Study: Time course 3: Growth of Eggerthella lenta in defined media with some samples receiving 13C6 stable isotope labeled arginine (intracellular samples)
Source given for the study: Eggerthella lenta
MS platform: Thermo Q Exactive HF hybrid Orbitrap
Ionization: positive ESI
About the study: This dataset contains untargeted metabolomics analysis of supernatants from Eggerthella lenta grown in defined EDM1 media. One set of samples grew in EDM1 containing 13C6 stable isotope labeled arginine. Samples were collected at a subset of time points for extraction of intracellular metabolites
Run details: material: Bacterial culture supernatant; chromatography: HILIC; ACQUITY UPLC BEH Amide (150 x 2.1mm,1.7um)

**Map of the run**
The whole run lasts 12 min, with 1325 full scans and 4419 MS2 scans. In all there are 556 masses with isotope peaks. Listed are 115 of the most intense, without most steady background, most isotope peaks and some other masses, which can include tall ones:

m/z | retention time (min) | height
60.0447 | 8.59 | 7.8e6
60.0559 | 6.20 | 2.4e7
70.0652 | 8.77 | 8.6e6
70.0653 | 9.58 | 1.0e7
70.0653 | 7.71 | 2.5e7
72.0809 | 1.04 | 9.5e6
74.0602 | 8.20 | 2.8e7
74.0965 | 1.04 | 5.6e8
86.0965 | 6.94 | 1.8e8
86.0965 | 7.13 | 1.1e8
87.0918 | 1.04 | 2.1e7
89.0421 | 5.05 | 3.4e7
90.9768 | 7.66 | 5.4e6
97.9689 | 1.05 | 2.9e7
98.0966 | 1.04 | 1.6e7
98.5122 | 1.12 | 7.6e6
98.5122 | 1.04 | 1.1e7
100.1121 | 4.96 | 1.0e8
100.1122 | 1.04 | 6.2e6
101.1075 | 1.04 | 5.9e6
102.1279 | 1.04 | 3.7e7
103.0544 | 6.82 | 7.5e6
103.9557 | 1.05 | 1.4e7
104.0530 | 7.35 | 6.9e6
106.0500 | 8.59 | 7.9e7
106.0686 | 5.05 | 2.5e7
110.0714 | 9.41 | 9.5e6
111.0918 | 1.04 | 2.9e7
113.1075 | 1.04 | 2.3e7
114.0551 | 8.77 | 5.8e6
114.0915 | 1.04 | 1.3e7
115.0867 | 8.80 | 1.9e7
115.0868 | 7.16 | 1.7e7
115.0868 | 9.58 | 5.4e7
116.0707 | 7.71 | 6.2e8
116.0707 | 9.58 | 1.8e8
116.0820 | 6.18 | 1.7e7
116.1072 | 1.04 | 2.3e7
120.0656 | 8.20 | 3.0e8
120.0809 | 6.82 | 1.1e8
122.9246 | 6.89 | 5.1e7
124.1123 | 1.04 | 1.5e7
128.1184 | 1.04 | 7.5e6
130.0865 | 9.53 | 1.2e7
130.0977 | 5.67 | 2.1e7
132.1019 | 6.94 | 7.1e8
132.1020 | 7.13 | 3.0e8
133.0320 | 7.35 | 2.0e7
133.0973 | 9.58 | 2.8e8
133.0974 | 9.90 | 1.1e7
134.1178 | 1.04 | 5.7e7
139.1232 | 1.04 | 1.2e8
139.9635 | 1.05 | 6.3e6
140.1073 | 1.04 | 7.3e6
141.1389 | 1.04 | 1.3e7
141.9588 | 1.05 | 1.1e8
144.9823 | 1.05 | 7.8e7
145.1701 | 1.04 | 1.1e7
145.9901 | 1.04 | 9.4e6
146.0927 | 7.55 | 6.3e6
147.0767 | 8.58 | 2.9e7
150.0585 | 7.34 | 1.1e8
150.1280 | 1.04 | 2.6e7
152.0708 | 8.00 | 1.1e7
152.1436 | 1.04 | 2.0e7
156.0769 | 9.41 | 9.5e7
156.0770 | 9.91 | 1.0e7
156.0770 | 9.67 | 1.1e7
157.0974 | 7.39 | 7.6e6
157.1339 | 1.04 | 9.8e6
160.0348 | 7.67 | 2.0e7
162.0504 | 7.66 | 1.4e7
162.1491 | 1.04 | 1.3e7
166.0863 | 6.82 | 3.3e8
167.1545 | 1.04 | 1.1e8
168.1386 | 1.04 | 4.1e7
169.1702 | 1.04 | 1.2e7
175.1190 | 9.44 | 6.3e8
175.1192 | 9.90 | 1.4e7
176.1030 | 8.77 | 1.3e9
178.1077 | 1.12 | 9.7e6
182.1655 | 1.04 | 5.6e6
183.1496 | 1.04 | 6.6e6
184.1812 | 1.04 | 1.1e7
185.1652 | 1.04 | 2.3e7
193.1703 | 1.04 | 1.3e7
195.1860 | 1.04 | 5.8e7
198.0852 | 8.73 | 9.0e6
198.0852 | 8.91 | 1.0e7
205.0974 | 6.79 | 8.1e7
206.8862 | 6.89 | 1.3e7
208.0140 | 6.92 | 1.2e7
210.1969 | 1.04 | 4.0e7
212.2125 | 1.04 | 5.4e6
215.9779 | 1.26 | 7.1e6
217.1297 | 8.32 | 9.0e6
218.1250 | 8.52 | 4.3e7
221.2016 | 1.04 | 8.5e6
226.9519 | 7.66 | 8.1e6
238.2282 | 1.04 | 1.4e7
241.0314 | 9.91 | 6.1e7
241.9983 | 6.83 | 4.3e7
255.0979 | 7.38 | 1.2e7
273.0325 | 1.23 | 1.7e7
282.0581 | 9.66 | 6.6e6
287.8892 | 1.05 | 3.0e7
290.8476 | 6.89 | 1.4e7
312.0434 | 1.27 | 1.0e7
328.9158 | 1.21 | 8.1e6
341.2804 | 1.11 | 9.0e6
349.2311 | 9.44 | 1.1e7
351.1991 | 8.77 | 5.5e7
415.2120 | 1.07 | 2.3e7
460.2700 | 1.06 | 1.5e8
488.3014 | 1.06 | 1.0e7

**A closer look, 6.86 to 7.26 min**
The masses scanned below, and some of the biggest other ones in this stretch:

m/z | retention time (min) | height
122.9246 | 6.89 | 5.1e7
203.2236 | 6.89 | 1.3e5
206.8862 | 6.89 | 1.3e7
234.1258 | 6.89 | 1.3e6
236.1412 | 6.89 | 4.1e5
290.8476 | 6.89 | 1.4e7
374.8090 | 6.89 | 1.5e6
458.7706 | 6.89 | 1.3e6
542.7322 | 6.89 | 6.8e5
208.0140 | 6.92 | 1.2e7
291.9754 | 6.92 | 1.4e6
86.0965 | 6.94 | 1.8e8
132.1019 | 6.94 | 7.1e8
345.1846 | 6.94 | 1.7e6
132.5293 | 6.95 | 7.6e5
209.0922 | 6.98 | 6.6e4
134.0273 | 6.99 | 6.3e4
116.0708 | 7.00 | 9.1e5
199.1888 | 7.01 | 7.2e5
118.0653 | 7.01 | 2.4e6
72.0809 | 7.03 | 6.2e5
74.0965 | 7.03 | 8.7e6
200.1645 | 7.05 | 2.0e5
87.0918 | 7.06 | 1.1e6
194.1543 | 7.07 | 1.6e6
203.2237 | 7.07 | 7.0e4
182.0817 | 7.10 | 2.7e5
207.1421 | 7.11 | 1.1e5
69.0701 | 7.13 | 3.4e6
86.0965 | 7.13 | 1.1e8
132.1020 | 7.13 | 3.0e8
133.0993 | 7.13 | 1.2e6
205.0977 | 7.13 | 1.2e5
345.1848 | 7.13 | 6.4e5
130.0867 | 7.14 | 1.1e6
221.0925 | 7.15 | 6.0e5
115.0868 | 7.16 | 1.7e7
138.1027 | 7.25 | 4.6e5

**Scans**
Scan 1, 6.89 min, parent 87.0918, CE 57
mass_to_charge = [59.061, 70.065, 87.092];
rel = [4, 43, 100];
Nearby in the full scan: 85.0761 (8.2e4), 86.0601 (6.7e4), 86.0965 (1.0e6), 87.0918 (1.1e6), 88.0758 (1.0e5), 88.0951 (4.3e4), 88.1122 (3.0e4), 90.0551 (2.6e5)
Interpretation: Ion C4H11N2+, likely [M+H]+ of C4H10N2; structure open.
Fragment ions: 87.092 = precursor; 70.065 = C4H8N+; 59.061 = C2H7N2+

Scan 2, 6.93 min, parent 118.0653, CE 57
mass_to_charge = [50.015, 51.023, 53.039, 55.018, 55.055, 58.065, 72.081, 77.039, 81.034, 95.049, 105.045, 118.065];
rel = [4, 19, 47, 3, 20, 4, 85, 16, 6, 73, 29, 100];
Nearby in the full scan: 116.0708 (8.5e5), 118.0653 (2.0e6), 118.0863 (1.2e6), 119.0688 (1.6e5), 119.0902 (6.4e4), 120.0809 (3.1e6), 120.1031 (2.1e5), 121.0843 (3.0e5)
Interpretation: Composition C8H8N+; not identified further. May be an in-source fragment.

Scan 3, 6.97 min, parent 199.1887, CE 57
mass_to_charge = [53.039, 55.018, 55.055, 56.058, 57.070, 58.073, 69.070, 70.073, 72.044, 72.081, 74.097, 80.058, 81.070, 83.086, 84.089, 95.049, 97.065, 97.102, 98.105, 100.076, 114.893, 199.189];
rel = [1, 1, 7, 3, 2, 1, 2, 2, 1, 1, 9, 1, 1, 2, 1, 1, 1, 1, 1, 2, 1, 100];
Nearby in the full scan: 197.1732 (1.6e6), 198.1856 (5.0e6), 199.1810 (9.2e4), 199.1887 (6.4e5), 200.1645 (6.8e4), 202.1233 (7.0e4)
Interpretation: Tentatively Azacyclotridecan-2-one, O=C1CCCCCCCCCCCN1 (C12H23NO, [M+H]+). What was isolated is the M+1 isotope of that ion.

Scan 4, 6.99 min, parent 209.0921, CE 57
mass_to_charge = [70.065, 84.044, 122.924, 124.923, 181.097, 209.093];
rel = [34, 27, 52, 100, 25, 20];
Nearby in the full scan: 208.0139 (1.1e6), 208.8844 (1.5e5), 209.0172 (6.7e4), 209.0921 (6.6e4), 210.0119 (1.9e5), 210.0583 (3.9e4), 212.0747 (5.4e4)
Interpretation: Best ion formula, uncertain: C10H13N2O3+. This spectrum alone may not be enough to confirm it. Some main peaks are unassigned, so the spectrum may be mixed. The spectrum may be mixed.

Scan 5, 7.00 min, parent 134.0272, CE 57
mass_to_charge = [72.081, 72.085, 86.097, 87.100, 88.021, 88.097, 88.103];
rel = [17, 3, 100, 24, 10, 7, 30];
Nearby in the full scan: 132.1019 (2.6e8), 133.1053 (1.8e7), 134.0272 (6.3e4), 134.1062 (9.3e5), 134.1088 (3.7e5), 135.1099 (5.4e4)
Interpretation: Composition C4H8NO2S+; not identified further. Some main peaks are unassigned, so the spectrum may be mixed. The spectrum may be mixed.

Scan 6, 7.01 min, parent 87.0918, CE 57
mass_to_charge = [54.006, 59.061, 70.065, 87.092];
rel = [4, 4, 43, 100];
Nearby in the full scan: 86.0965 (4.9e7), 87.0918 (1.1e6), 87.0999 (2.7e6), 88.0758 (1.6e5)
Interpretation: Ion C4H11N2+, likely [M+H]+ of C4H10N2; structure open. The spectrum may be mixed.
Fragment ions: 87.092 = precursor; 70.065 = C4H8N+; 59.061 = C2H7N2+
Possible structures for C4H10N2 [M+H]+ (probability): 3-iminobutan-2-amine, CC(=N)C(C)N (0.07); 2-methylcyclopropane-1,1-diamine, CC1CC1(N)N (0.03); not listed (0.90)

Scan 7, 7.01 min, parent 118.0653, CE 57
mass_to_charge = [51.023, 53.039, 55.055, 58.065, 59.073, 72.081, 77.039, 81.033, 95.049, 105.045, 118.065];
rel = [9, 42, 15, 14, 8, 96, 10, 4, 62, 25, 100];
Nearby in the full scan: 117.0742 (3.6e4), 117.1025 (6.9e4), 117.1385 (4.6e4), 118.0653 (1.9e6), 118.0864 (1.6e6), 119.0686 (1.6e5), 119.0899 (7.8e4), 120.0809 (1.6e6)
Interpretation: Composition C8H8N+; not identified further. May be an in-source fragment.

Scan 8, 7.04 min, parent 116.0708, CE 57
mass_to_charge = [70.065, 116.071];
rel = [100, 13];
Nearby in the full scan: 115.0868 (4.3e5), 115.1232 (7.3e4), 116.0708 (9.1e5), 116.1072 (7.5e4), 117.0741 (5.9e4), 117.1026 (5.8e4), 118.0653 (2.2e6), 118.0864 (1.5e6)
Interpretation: Ion C5H10NO2+, likely [M+H]+ of C5H9NO2; structure open. Class: Carboxylic acids and derivatives.
Fragment ions: 116.071 = precursor; 70.065 = C4H8N+
Possible structures for C5H9NO2 [M+H]+ (probability): Proline, O=C(O)C1CCCN1 (0.32); Allylglycine, C=CCC(N)C(=O)O (0.03); not listed (0.65)

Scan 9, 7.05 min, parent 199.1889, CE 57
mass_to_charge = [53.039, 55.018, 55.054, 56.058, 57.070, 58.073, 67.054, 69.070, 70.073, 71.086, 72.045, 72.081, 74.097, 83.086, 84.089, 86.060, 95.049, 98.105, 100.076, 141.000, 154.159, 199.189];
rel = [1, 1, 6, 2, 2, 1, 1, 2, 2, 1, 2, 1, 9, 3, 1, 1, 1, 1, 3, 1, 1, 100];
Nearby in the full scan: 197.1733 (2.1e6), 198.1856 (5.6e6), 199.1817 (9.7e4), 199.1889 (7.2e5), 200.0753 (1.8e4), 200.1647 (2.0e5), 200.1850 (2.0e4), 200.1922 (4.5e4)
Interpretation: Tentatively Azacyclotridecan-2-one, O=C1CCCCCCCCCCCN1 (C12H23NO, [M+H]+). What was isolated is the M+1 isotope of that ion.

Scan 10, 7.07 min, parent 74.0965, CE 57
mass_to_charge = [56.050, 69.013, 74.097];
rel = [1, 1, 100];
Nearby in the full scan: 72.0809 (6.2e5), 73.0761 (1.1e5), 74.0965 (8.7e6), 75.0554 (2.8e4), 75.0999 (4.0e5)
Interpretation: Best ion formula, uncertain: C4H12N+.

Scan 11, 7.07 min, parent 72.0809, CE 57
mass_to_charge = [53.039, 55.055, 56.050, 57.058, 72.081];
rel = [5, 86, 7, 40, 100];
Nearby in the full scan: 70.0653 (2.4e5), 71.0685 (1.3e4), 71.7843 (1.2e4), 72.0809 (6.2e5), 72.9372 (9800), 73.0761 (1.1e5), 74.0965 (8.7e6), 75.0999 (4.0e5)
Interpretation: Ion C4H10N+, likely [M+H]+ of C4H9N; structure open.
Fragment ions: 72.081 = precursor; 56.050 = C3H6N+; 55.055 = C4H7+
Possible structures (probability): Pyrrolidine, C1CCNC1 as [M+H]+ (0.42); 1-amino-2-methylpropan-2-ol, CC(C)(O)CN as [M+H-H2O]+ (0.05); not listed (0.53)

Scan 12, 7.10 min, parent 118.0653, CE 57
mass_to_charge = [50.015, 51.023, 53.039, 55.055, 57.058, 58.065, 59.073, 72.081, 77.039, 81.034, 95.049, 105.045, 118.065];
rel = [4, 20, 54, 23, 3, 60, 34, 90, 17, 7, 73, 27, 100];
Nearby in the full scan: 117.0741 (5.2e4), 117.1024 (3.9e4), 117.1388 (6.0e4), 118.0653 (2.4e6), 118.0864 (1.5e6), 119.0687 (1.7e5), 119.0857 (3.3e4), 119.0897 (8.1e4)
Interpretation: Composition C8H8N+; not identified further.

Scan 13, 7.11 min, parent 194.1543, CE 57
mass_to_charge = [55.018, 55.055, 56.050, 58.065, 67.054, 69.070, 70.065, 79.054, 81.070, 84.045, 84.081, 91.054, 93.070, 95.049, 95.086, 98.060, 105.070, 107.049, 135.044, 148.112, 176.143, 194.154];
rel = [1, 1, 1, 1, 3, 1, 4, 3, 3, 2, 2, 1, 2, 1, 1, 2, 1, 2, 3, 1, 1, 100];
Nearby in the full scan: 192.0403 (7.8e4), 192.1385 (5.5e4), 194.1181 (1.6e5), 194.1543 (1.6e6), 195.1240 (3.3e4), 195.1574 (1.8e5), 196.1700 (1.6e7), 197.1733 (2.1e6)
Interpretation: Ion C12H20NO+, likely [M+H]+ of C12H19NO; structure open.
Fragment ions: 194.154 = precursor; 176.143 = C12H18N+; 148.112 = C10H14N+; 107.049 = C7H7O+; 105.070 = C8H9+; 98.060 = C5H8NO+; 95.086 = C7H11+; 95.049 = C6H7O+; 93.070 = C7H9+; 91.054 = C7H7+; 84.081 = C5H10N+; 84.045 = C4H6NO+; 81.070 = C6H9+; 79.054 = C6H7+; 70.065 = C4H8N+; 69.070 = C5H9+; 67.054 = C5H7+; 58.065 = C3H8N+; 56.050 = C3H6N+; 55.055 = C4H7+; 55.018 = C3H3O+
Possible structures for C12H19NO [M+H]+ (probability): 1-azatricyclo[7.3.1.05,13]tridecan-2-one, O=C1CCC2CCCC3CCCN1C32 (0.17); not listed (0.83)

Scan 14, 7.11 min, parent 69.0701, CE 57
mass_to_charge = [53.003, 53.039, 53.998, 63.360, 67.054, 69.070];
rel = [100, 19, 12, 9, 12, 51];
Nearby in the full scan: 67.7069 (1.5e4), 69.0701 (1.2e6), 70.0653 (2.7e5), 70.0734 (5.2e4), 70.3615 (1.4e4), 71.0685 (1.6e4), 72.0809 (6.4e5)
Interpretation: Best ion formula, uncertain: C5H9+.

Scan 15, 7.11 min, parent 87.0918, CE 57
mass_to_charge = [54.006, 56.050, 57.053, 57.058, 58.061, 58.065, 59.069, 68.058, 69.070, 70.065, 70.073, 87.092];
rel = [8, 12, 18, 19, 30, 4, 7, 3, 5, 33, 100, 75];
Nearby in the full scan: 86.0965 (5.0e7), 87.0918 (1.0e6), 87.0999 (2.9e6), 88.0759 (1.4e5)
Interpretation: Precursor loses NH3 to 70.065. Fragments with one fitting formula: 70.065 C4H8N+, 56.050 C3H6N+. The spectrum may be mixed.

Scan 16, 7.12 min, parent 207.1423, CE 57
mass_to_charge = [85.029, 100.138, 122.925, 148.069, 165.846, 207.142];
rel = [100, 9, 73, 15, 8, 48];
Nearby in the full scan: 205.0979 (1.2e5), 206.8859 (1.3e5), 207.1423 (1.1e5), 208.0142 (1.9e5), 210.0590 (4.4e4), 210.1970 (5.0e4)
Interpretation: Unknown. The spectrum may be mixed.

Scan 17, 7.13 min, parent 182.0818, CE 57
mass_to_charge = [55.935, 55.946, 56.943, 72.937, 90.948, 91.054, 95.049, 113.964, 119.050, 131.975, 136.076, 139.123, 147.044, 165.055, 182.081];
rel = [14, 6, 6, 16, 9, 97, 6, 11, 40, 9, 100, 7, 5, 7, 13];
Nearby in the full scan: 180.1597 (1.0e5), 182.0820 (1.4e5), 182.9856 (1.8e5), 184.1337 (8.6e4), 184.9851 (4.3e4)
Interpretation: Likely Tyrosine, NC(Cc1ccc(O)cc1)C(=O)O or a close isomer (C9H11NO3, [M+H]+).
Fragment ions: 182.081 = precursor; 165.055 = C9H9O3+; 147.044 = C9H7O2+; 136.076 = C8H10NO+; 119.050 = C8H7O+; 95.049 = C6H7O+; 91.054 = C7H7+
Possible structures for C9H11NO3 [M+H]+ (probability): Tyrosine, NC(Cc1ccc(O)cc1)C(=O)O (0.07); o-Tyrosine, NC(Cc1ccccc1O)C(=O)O (0.04); not listed (0.89)

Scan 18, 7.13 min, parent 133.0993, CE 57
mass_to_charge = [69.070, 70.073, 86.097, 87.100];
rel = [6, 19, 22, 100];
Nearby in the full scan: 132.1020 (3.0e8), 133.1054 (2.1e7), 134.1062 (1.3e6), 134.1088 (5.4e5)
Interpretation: Fragments with one fitting formula: 86.097 C5H12N+, 69.070 C5H9+. The spectrum may be mixed.

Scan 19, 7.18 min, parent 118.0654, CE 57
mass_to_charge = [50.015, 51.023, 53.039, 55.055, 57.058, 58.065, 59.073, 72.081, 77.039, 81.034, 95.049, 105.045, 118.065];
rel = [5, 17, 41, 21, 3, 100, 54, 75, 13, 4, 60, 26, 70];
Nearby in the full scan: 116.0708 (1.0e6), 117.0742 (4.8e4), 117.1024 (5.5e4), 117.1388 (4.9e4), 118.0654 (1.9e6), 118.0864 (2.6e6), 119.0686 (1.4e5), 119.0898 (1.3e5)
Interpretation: Composition C8H8N+; not identified further. The spectrum may be mixed.

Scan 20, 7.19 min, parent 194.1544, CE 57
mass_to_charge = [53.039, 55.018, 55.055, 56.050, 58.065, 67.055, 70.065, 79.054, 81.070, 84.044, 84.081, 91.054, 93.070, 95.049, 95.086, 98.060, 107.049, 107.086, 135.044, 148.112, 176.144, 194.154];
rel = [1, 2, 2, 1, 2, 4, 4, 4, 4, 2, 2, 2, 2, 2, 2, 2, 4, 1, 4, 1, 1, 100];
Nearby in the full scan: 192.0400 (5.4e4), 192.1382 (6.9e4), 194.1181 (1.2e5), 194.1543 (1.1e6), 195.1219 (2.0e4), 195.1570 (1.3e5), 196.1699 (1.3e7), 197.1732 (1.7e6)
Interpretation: Ion C12H20NO+, likely [M+H]+ of C12H19NO; structure open.
Fragment ions: 194.154 = precursor; 176.144 = C12H18N+; 148.112 = C10H14N+; 107.086 = C8H11+; 107.049 = C7H7O+; 98.060 = C5H8NO+; 95.086 = C7H11+; 95.049 = C6H7O+; 93.070 = C7H9+; 91.054 = C7H7+; 84.081 = C5H10N+; 84.044 = C4H6NO+; 81.070 = C6H9+; 79.054 = C6H7+; 70.065 = C4H8N+; 67.055 = C5H7+; 58.065 = C3H8N+; 56.050 = C3H6N+; 55.055 = C4H7+; 55.018 = C3H3O+; 53.039 = C4H5+
Possible structures for C12H19NO [M+H]+ (probability): 1-azatricyclo[7.3.1.05,13]tridecan-2-one, O=C1CCC2CCCC3CCCN1C32 (0.17); not listed (0.83)

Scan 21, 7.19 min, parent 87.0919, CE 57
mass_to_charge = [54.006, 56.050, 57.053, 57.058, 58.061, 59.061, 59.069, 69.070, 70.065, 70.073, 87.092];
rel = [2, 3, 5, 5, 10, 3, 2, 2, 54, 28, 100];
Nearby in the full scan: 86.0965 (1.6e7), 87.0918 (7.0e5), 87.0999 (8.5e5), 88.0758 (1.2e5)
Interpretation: Precursor loses NH3 to 70.065. Fragments with one fitting formula: 70.065 C4H8N+, 56.050 C3H6N+. The spectrum may be mixed.

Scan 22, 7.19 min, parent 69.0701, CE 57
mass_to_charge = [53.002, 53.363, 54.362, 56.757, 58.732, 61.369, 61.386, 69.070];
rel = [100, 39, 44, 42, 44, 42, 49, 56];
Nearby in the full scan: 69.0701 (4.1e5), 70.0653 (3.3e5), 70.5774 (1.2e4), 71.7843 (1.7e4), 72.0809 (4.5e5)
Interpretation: Composition C5H9+; not identified further. This ion alone may not settle the call.

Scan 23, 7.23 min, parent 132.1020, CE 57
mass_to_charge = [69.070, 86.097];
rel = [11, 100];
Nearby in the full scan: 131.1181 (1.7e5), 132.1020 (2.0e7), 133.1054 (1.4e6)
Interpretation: Ion C6H14NO2+, likely [M+H]+ of C6H13NO2; structure open.
Fragment ions: 86.097 = C5H12N+; 69.070 = C5H9+
Possible structures for C6H13NO2 [M+H]+ (probability): Leucine, CC(C)CC(N)C(=O)O (0.27); Isoleucine, CCC(C)C(N)C(=O)O (0.09); Norleucine, CCCCC(N)C(=O)O (0.05); not listed (0.59)

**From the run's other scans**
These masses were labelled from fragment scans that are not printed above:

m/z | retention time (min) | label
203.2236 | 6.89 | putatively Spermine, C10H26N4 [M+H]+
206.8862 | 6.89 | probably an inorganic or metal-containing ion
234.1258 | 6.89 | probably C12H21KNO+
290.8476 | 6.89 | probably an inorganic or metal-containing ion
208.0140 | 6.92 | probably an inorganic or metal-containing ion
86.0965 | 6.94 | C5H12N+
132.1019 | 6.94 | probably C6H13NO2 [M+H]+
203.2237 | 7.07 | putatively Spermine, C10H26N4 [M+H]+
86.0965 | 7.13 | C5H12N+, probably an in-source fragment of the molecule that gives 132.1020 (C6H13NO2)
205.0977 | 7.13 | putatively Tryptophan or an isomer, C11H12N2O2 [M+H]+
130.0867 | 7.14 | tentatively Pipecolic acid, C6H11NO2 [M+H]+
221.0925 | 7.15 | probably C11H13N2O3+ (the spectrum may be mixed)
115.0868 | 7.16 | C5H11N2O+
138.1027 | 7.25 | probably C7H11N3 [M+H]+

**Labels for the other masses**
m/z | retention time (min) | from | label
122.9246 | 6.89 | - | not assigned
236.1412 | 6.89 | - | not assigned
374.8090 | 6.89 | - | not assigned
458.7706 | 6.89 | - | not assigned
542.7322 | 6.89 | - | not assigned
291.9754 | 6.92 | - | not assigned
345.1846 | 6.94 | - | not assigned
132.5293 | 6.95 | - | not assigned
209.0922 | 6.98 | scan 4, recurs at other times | tentatively C10H13N2O3+ (the spectrum may be mixed) (perhaps background, or a peak's tail)
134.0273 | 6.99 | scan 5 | probably C4H8NO2S+ (the spectrum may be mixed)
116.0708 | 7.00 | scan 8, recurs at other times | probably C5H9NO2 [M+H]+ (perhaps background, or a peak's tail)
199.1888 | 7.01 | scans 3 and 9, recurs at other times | perhaps an isotope peak of C12H24NO+ (perhaps background, or a peak's tail)
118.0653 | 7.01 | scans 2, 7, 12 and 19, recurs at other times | probably C8H8N+ (perhaps background, or a peak's tail)
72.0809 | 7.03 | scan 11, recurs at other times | probably C4H9N [M+H]+ (perhaps background, or a peak's tail)
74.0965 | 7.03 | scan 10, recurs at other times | tentatively C4H12N+ (perhaps background, or a peak's tail)
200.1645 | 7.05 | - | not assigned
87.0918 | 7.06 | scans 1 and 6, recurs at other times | probably C4H10N2 [M+H]+ (perhaps background, or a peak's tail)
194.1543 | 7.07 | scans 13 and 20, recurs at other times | probably C12H19NO [M+H]+ (perhaps background, or a peak's tail)
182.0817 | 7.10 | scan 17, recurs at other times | likely Tyrosine or an isomer, C9H11NO3 [M+H]+ (perhaps background, or a peak's tail)
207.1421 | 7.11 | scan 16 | not assigned
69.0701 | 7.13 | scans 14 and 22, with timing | C5H9+, probably an in-source fragment of the molecule that gives 132.1020 (C6H13NO2)
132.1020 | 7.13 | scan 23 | probably C6H13NO2 [M+H]+
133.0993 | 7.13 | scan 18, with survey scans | probably an isotope peak of 132.1020
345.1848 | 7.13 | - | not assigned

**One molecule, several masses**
- At 7.13 min, 3 masses probably come from one molecule, C6H13NO2: 132.1020 [M+H]+, 69.0701 fragment and 86.0965 fragment.